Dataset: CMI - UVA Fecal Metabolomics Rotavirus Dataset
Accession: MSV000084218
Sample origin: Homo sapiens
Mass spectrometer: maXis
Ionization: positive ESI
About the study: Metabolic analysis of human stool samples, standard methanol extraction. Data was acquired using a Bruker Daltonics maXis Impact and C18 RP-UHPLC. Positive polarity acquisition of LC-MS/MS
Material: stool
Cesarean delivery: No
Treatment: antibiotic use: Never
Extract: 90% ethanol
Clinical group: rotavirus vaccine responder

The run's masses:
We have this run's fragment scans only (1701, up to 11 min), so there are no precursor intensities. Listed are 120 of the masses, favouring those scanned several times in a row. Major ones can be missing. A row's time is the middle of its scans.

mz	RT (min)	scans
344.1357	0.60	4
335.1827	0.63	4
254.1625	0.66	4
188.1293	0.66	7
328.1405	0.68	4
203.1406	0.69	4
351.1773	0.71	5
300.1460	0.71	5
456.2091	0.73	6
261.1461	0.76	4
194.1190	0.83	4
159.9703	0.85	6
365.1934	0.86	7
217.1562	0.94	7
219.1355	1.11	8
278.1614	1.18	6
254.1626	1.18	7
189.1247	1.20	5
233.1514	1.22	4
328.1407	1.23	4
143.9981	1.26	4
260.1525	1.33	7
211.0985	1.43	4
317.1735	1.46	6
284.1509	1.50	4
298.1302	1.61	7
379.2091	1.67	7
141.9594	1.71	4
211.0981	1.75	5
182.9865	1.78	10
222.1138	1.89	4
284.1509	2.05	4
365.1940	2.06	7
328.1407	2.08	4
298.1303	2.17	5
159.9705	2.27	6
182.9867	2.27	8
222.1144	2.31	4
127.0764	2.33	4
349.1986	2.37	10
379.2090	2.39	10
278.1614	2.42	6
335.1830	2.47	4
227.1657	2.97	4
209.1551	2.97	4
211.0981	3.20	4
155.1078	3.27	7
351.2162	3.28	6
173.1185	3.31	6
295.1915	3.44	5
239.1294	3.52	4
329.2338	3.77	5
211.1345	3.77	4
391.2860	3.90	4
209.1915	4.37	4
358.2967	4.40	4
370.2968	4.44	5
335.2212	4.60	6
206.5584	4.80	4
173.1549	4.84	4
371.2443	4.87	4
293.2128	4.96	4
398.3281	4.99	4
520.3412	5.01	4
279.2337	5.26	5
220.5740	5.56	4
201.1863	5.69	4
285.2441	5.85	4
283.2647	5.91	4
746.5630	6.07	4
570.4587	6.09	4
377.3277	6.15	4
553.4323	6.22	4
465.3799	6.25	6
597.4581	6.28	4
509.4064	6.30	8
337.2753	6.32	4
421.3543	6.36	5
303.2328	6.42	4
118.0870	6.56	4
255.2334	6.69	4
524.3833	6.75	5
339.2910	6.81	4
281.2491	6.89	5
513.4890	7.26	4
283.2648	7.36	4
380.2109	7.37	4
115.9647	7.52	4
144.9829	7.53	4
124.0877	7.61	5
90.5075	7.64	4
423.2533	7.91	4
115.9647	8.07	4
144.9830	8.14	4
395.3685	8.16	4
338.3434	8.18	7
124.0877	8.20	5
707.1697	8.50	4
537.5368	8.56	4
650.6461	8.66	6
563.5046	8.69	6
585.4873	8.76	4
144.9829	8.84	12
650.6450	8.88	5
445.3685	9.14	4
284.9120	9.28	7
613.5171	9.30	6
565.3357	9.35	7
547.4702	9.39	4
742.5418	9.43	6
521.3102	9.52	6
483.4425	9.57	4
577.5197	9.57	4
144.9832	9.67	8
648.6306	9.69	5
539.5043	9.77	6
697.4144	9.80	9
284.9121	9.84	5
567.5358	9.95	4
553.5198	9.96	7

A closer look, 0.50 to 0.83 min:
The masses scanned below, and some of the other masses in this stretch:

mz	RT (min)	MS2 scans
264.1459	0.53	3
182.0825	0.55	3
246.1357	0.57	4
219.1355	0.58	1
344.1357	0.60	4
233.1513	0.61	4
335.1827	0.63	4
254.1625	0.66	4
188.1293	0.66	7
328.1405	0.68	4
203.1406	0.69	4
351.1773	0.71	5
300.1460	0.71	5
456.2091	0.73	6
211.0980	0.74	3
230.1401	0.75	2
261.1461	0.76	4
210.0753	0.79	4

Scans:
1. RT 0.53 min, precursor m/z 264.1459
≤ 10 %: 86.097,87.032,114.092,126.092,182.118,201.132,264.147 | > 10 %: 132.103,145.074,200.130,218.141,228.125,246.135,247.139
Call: Ion C11H22NO6+, likely [M+H]+ of C11H21NO6; structure open. (p = 0.96).
Candidates for C11H21NO6 [M+H]+, with the chance of each:
CC(C)CC(NCC(=O)C(O)C(O)CO)C(=O)O, p=19%
CC(C)CC(NCC1(O)OCC(O)C1O)C(=O)O (in silico), p=11%
CCC(C)C(NCC(=O)C(O)C(O)CO)C(=O)O, p=4%
something else, p=66%
Annotated peaks:
86.097 C5H12N+
114.092 C6H12NO+
126.092 C7H12NO+
132.103 C6H14NO2+
182.118 C10H16NO2+
200.130 C10H18NO3+ (loss of CH2O2 + H2O)
218.141 C10H20NO4+ (loss of CH2O2)
228.125 C11H18NO4+ (loss of 2 H2O)
246.135 C11H20NO5+ (loss of H2O)
264.147 C11H22NO6+ (precursor)

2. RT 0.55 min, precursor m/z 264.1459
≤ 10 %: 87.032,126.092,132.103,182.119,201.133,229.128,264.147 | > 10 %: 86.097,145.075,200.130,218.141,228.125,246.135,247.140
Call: Ion C11H22NO6+, likely [M+H]+ of C11H21NO6; structure open. (p = 0.97). Likely class: Carboxylic acids and derivatives.
Candidates for C11H21NO6 [M+H]+, with the chance of each:
CC(C)CC(NCC(=O)C(O)C(O)CO)C(=O)O, p=19%
CC(C)CC(NCC1(O)OCC(O)C1O)C(=O)O (in silico), p=11%
CCC(C)C(NCC(=O)C(O)C(O)CO)C(=O)O, p=4%
something else, p=66%
Annotated peaks:
86.097 C5H12N+
126.092 C7H12NO+
132.103 C6H14NO2+
182.119 C10H16NO2+
200.130 C10H18NO3+ (loss of CH2O2 + H2O)
218.141 C10H20NO4+ (loss of CH2O2)
228.125 C11H18NO4+ (loss of 2 H2O)
246.135 C11H20NO5+ (loss of H2O)
264.147 C11H22NO6+ (precursor)

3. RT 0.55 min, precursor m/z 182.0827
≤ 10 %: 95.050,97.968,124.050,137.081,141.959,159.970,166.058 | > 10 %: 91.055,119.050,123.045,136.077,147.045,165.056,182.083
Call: Composition C9H12NO3+; not identified further. (p = 1.00). Likely class: Carboxylic acids and derivatives.
Annotated peaks:
91.055 C7H7+ (loss of C2H5NO3)
95.050 C6H7O+ (loss of C3H5NO2)
119.050 C8H7O+ (loss of CH5NO2)
123.045 C7H7O2+ (loss of C2H5NO)
136.077 C8H10NO+ (loss of CH2O2)
147.045 C9H7O2+ (loss of H2O + NH3)
165.056 C9H9O3+ (loss of NH3)
182.083 C9H12NO3+ (precursor)

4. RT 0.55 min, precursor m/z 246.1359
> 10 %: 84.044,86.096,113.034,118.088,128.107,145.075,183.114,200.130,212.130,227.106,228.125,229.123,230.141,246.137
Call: Appears at about the same time as scan 1, and together they fit one molecule, C11H21NO6, as [M+H]+ there and [M+H-H2O]+ here. That would make the ion C11H20NO5+.

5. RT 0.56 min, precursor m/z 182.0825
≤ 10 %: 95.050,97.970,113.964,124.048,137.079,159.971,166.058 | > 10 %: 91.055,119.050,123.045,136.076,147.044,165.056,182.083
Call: Composition C9H12NO3+; not identified further. (p = 1.00). Likely class: Carboxylic acids and derivatives.
Annotated peaks:
91.055 C7H7+ (loss of C2H5NO3)
95.050 C6H7O+ (loss of C3H5NO2)
119.050 C8H7O+ (loss of CH5NO2)
123.045 C7H7O2+ (loss of C2H5NO)
136.076 C8H10NO+ (loss of CH2O2)
147.044 C9H7O2+ (loss of H2O + NH3)
165.056 C9H9O3+ (loss of NH3)
182.083 C9H12NO3+ (precursor)

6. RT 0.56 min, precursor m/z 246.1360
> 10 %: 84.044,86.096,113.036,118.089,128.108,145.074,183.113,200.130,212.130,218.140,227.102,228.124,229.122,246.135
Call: Elutes with scan 1, and the two masses fit one molecule, C11H21NO6, as [M+H]+ there and [M+H-H2O]+ here. That would make the ion C11H20NO5+.

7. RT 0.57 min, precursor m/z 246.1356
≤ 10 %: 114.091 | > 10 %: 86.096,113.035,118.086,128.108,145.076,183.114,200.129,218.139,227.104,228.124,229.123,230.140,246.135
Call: Comes out with scan 1, and together they fit one molecule, C11H21NO6, as [M+H]+ there and [M+H-H2O]+ here. The ion is then C11H20NO5+.
Annotated peaks:
86.096 C5H12N+
118.086 C5H12NO2+
128.108 C7H14NO+
200.129 C10H18NO3+ (loss of CH2O2)
218.139 C10H20NO4+ (loss of CO)
228.124 C11H18NO4+ (loss of H2O)
246.135 C11H20NO5+ (precursor)

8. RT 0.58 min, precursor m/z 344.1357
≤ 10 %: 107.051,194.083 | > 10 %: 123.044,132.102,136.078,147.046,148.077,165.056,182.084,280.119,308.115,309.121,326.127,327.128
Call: Composition C15H22NO8+; not identified further. This scan alone may not settle the call.

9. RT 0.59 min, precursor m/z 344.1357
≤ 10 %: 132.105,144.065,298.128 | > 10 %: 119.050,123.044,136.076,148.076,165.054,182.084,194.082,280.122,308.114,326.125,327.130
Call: Ion C15H22NO8+, likely [M+H]+ of C15H21NO8; structure open. (p = 0.96).
Candidates for C15H21NO8 [M+H]+, with the chance of each:
N-(1-deoxy-fructopyranos-1-yl)-tyrosine betaine, O=C(O)C(Cc1ccc(O)cc1)NCC1(O)OCC(O)C(O)C1O, p=18%
N-Fructosyl tyrosine, O=C(O)C(Cc1ccc(O)cc1)NCC1(O)OC(CO)C(O)C1O, p=17%
O=C(O)C(Cc1ccc(O)cc1)NCC(=O)C(O)C(O)C(O)CO, p=3%
something else, p=62%
Annotated peaks:
119.050 C8H7O+
123.044 C7H7O2+
136.076 C8H10NO+
148.076 C9H10NO+
194.082 C10H12NO3+
308.114 C15H18NO6+ (loss of 2 H2O)
326.125 C15H20NO7+ (loss of H2O)

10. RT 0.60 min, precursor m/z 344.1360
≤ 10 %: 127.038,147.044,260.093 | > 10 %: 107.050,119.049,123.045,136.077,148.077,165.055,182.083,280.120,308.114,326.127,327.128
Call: Ion C15H22NO8+, likely [M+H]+ of C15H21NO8; structure open. (p = 0.97). Likely class: Carboxylic acids and derivatives.
Candidates for C15H21NO8 [M+H]+, with the chance of each:
N-(1-deoxy-fructopyranos-1-yl)-tyrosine betaine, O=C(O)C(Cc1ccc(O)cc1)NCC1(O)OCC(O)C(O)C1O, p=18%
N-Fructosyl tyrosine, O=C(O)C(Cc1ccc(O)cc1)NCC1(O)OC(CO)C(O)C1O, p=17%
O=C(O)C(Cc1ccc(O)cc1)NCC(=O)C(O)C(O)C(O)CO, p=3%
something else, p=62%
Annotated peaks:
107.050 C7H7O+
119.049 C8H7O+
123.045 C7H7O2+
136.077 C8H10NO+
147.044 C9H7O2+
148.077 C9H10NO+
165.055 C9H9O3+
182.083 C9H12NO3+
260.093 C14H14NO4+
280.120 C14H18NO5+ (loss of CH2O2 + H2O)
308.114 C15H18NO6+ (loss of 2 H2O)
326.127 C15H20NO7+ (loss of H2O)

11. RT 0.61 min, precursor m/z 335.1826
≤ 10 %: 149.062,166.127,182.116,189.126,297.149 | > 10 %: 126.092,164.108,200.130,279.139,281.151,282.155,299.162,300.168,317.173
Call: Formula only (level 4): C14H26N2O7, [M+H]+.
Annotated peaks:
126.092 C7H12NO+
149.062 C9H9O2+
164.108 C10H14NO+
200.130 C10H18NO3+
281.151 C14H21N2O4+ (loss of 3 H2O)
299.162 C14H23N2O5+ (loss of 2 H2O)
317.173 C14H25N2O6+ (loss of H2O)

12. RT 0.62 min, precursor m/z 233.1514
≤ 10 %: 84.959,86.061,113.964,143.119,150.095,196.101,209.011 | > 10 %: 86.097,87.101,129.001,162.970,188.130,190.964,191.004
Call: Composition C10H21N2O4+; not identified further. (p = 0.91). Likely class: Carboxylic acids and derivatives.
Annotated peaks:
86.061 C4H8NO+
86.097 C5H12N+
143.119 C7H15N2O+ (loss of C3H6O3)

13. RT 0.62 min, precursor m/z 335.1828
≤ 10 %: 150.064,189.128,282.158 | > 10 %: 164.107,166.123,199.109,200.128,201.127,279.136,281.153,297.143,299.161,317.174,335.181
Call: Losses from the precursor: H2O to 317.174, 2 H2O to 299.161.

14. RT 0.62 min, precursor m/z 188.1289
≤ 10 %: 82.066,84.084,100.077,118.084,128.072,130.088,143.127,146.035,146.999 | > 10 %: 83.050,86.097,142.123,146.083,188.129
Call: Ion C9H18NO3+, likely [M+H]+ of C9H17NO3; structure open. (p = 0.91).
Annotated peaks:
82.066 C5H8N+
83.050 C5H7O+
86.097 C5H12N+
128.072 C6H10NO2+ (loss of C3H8O)
130.088 C6H12NO2+ (loss of C3H6O)
142.123 C8H16NO+ (loss of CH2O2)
146.083 C6H12NO3+ (loss of C3H6)
188.129 C9H18NO3+ (precursor)

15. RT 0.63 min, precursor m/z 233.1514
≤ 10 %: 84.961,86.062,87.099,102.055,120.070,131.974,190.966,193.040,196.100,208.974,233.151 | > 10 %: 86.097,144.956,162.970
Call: Ion C10H21N2O4+, likely [M+H]+ of C10H20N2O4; structure open. (p = 0.81). Likely class: Carboxylic acids and derivatives.
Candidates for C10H20N2O4 [M+H]+, with the chance of each:
CCC(C)C(N)C(=O)NC(CCO)C(=O)O (in silico), p=11%
Ile-Thr, CCC(C)C(N)C(=O)NC(C(=O)O)C(C)O, p=3%
something else, p=86%
Annotated peaks:
86.062 C4H8NO+
86.097 C5H12N+
102.055 C4H8NO2+
233.151 C10H21N2O4+ (precursor)

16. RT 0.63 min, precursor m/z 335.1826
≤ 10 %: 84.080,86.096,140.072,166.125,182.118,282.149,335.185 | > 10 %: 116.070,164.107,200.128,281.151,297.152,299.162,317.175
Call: Losses from the precursor: 2 H2O to 299.162, 3 H2O to 281.151. Small ions: 140.072 C7H10NO2+.

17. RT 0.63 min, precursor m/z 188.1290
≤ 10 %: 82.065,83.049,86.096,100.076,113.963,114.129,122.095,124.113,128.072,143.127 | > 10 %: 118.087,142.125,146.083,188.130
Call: Composition C9H18NO3+; not identified further. This scan alone may not settle the call.

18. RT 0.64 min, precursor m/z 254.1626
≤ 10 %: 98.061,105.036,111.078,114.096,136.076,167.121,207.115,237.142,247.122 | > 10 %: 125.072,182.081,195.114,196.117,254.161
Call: Small ions: 125.072 C6H9N2O+. Ranked ion formulas (unconfirmed): C11H20N5O2+ 0.16.

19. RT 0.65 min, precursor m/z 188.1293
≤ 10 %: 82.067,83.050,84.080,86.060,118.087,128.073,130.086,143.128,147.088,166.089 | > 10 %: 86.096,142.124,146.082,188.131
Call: Ion C9H18NO3+, likely [M+H]+ of C9H17NO3; structure open. (p = 0.94). Likely class: Carboxylic acids and derivatives.
Annotated peaks:
83.050 C5H7O+
86.060 C4H8NO+
86.096 C5H12N+
118.087 C5H12NO2+ (loss of C4H6O)
130.086 C6H12NO2+ (loss of C3H6O)
142.124 C8H16NO+ (loss of CH2O2)
146.082 C6H12NO3+ (loss of C3H6)
188.131 C9H18NO3+ (precursor)

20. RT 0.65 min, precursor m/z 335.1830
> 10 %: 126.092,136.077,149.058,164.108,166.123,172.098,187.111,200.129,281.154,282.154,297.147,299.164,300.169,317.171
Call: Best ion formula, uncertain: C14H27N2O7+. This ion alone may not settle the call. (p = 0.66).
Annotated peaks:
126.092 C7H12NO+
136.077 C8H10NO+
164.108 C10H14NO+
166.123 C10H16NO+
172.098 C8H14NO3+
200.129 C10H18NO3+
300.169 C14H24N2O5+•
317.171 C14H25N2O6+ (loss of H2O)

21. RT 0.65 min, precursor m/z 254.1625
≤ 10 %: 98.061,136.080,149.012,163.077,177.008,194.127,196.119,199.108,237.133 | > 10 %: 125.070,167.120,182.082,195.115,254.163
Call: Best ion formula, uncertain: C10H24NO6+. This spectrum alone may not be enough to confirm it. Much of the strong signal is not assigned to this ion.

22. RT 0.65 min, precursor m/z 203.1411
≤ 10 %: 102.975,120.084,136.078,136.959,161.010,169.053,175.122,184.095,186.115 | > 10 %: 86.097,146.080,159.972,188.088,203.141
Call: Ion C9H19N2O3+, likely [M+H]+ of C9H18N2O3; structure open. This scan alone may not settle the call. (p = 0.77).
Candidates for C9H18N2O3 [M+H]+, with the chance of each:
Leu-ala, CC(C)CC(N)C(=O)NC(C)C(=O)O, p=13%
Ala-Ile, CCC(C)C(NC(=O)C(C)N)C(=O)O, p=3%
something else, p=84%
Annotated peaks:
86.097 C5H12N+
203.141 C9H19N2O3+ (precursor)

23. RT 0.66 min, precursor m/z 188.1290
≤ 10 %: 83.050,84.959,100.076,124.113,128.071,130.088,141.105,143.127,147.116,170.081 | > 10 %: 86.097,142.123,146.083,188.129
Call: Ion C9H18NO3+, likely [M+H]+ of C9H17NO3; structure open. (p = 0.78). Likely class: Carboxylic acids and derivatives. This scan alone may not settle the call.
Annotated peaks:
83.050 C5H7O+
86.097 C5H12N+
100.076 C5H10NO+ (loss of C4H8O2)
124.113 C8H14N+ (loss of CH2O2 + H2O)
128.071 C6H10NO2+ (loss of C3H8O)
142.123 C8H16NO+ (loss of CH2O2)
188.129 C9H18NO3+ (precursor)

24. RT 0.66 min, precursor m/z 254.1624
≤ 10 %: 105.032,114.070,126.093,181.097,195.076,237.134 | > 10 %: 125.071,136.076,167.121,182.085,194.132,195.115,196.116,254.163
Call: Best ion formula, uncertain: C10H24NO6+. This spectrum alone may not be enough to confirm it. Much of the strong signal is not assigned to this ion.

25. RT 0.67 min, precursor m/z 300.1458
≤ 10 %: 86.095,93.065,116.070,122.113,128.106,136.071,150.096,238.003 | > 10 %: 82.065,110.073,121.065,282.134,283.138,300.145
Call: Ion C14H22NO6+, likely [M+H]+ of C14H21NO6; structure open. This scan alone may not settle the call. (p = 0.74).
Annotated peaks:
82.065 C5H8N+
121.065 C8H9O+
300.145 C14H22NO6+ (precursor)

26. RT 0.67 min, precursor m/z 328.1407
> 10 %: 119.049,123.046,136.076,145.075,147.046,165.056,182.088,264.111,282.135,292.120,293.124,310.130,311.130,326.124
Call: Composition C15H22NO7+; not identified further. (p = 0.90).
Annotated peaks:
119.049 C8H7O+
136.076 C8H10NO+
147.046 C9H7O2+
165.056 C9H9O3+
282.135 C14H20NO5+ (loss of CH2O2)
292.120 C15H18NO5+ (loss of 2 H2O)
310.130 C15H20NO6+ (loss of H2O)

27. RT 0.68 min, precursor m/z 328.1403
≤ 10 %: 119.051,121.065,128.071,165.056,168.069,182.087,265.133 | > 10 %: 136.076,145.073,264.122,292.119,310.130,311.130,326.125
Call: Best ion formula, uncertain: C15H22NO7+. (p = 0.61).
Annotated peaks:
121.065 C8H9O+
128.071 C6H10NO2+
136.076 C8H10NO+
165.056 C9H9O3+
292.119 C15H18NO5+ (loss of 2 H2O)
310.130 C15H20NO6+ (loss of H2O)

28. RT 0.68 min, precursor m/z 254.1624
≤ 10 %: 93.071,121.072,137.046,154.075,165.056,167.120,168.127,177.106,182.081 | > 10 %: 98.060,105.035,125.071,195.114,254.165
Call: Small ions: 93.071 C7H9+.

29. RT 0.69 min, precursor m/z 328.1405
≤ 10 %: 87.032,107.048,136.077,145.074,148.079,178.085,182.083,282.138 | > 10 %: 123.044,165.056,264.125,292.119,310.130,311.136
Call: Composition C15H22NO7+; not identified further. (p = 0.97).
Annotated peaks:
123.044 C7H7O2+
136.077 C8H10NO+
165.056 C9H9O3+
182.083 C9H12NO3+
264.125 C14H18NO4+ (loss of CH2O2 + H2O)
292.119 C15H18NO5+ (loss of 2 H2O)
310.130 C15H20NO6+ (loss of H2O)

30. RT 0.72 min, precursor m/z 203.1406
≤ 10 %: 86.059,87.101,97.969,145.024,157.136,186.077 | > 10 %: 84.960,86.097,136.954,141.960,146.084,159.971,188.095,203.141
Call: Composition C9H19N2O3+; not identified further. (p = 0.97). Likely class: Carboxylic acids and derivatives.
Annotated peaks:
86.097 C5H12N+
203.141 C9H19N2O3+ (precursor)

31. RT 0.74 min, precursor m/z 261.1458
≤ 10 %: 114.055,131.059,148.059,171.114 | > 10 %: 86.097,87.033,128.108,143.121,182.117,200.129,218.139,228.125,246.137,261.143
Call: Best ion formula, uncertain: C11H21N2O5+. This scan alone may not settle the call.

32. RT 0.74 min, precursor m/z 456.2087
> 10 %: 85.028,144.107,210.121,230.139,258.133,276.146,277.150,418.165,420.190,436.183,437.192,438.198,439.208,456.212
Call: Ion C18H34NO12+, likely [M+H]+ of C18H33NO12; structure open. This scan alone may not settle the call. (p = 0.76).
Candidates for C18H33NO12 [M+H]+, with the chance of each:
CC(C)CC(NCC1(O)OCC(O)C(OC2OC(CO)C(O)C(O)C2O)C1O)C(=O)O, p=7%
CC(C)CC(NCC1(O)OC(CO)C(OC2OC(CO)C(O)C(O)C2O)C1O)C(=O)O, p=4%
CC(C)CC(N)C(=O)OC1C(O)C(CO)OC(OC2OC(CO)C(O)C(O)C2O)C1O, p=4%
something else, p=85%
Annotated peaks:
85.028 C4H5O2+
230.139 C11H20NO4+
276.146 C12H22NO6+
420.190 C18H30NO10+ (loss of 2 H2O)
437.192 C18H31NO11+•
438.198 C18H32NO11+ (loss of H2O)
456.212 C18H34NO12+ (precursor)

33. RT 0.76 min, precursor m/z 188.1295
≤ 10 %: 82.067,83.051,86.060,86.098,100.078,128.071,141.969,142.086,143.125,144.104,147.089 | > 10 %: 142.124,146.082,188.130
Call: Ion C9H18NO3+, likely [M+H]+ of C9H17NO3; structure open. (p = 0.97). Likely class: Carboxylic acids and derivatives.
Annotated peaks:
86.098 C5H12N+
142.124 C8H16NO+ (loss of CH2O2)
146.082 C6H12NO3+ (loss of C3H6)
188.130 C9H18NO3+ (precursor)

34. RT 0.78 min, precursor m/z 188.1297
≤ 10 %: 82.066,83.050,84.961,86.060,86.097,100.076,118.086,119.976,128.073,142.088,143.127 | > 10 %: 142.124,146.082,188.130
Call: Ion C9H18NO3+, likely [M+H]+ of C9H17NO3; structure open. (p = 0.97). Likely class: Carboxylic acids and derivatives.
Annotated peaks:
86.060 C4H8NO+
86.097 C5H12N+
142.124 C8H16NO+ (loss of CH2O2)
146.082 C6H12NO3+ (loss of C3H6)
188.130 C9H18NO3+ (precursor)

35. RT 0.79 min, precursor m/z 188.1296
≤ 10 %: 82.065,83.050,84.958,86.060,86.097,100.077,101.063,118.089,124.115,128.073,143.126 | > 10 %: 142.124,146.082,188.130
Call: Ion C9H18NO3+, likely [M+H]+ of C9H17NO3; structure open. (p = 0.97).
Annotated peaks:
82.065 C5H8N+
86.097 C5H12N+
100.077 C5H10NO+ (loss of C4H8O2)
142.124 C8H16NO+ (loss of CH2O2)
146.082 C6H12NO3+ (loss of C3H6)
188.130 C9H18NO3+ (precursor)

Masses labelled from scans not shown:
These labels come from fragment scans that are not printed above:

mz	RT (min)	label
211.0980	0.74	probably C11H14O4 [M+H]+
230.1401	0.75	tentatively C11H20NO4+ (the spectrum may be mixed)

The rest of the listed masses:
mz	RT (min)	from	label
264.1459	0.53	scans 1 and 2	probably C11H21NO6 [M+H]+
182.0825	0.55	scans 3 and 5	C9H12NO3+
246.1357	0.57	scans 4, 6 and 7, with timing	probably [M+H-H2O]+ of the molecule that gives 264.1459 (C11H21NO6)
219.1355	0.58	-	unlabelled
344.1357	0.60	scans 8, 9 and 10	probably C15H21NO8 [M+H]+
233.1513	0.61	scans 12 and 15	probably C10H20N2O4 [M+H]+
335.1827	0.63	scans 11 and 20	probably C14H26N2O7 [M+H]+
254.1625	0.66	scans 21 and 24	tentatively C10H24NO6+ (the spectrum may be mixed)
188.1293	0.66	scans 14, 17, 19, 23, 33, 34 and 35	probably C9H17NO3 [M+H]+
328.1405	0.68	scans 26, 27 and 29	C15H22NO7+
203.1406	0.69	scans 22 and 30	probably C9H18N2O3 [M+H]+
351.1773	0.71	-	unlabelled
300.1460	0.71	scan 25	probably C14H21NO6 [M+H]+
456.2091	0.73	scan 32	probably C18H33NO12 [M+H]+
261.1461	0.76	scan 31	tentatively C11H21N2O5+
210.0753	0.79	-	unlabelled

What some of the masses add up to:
- At 0.53 min, 2 masses probably come from one molecule, C11H21NO6: 264.1459 [M+H]+ and 246.1357 [M+H-H2O]+.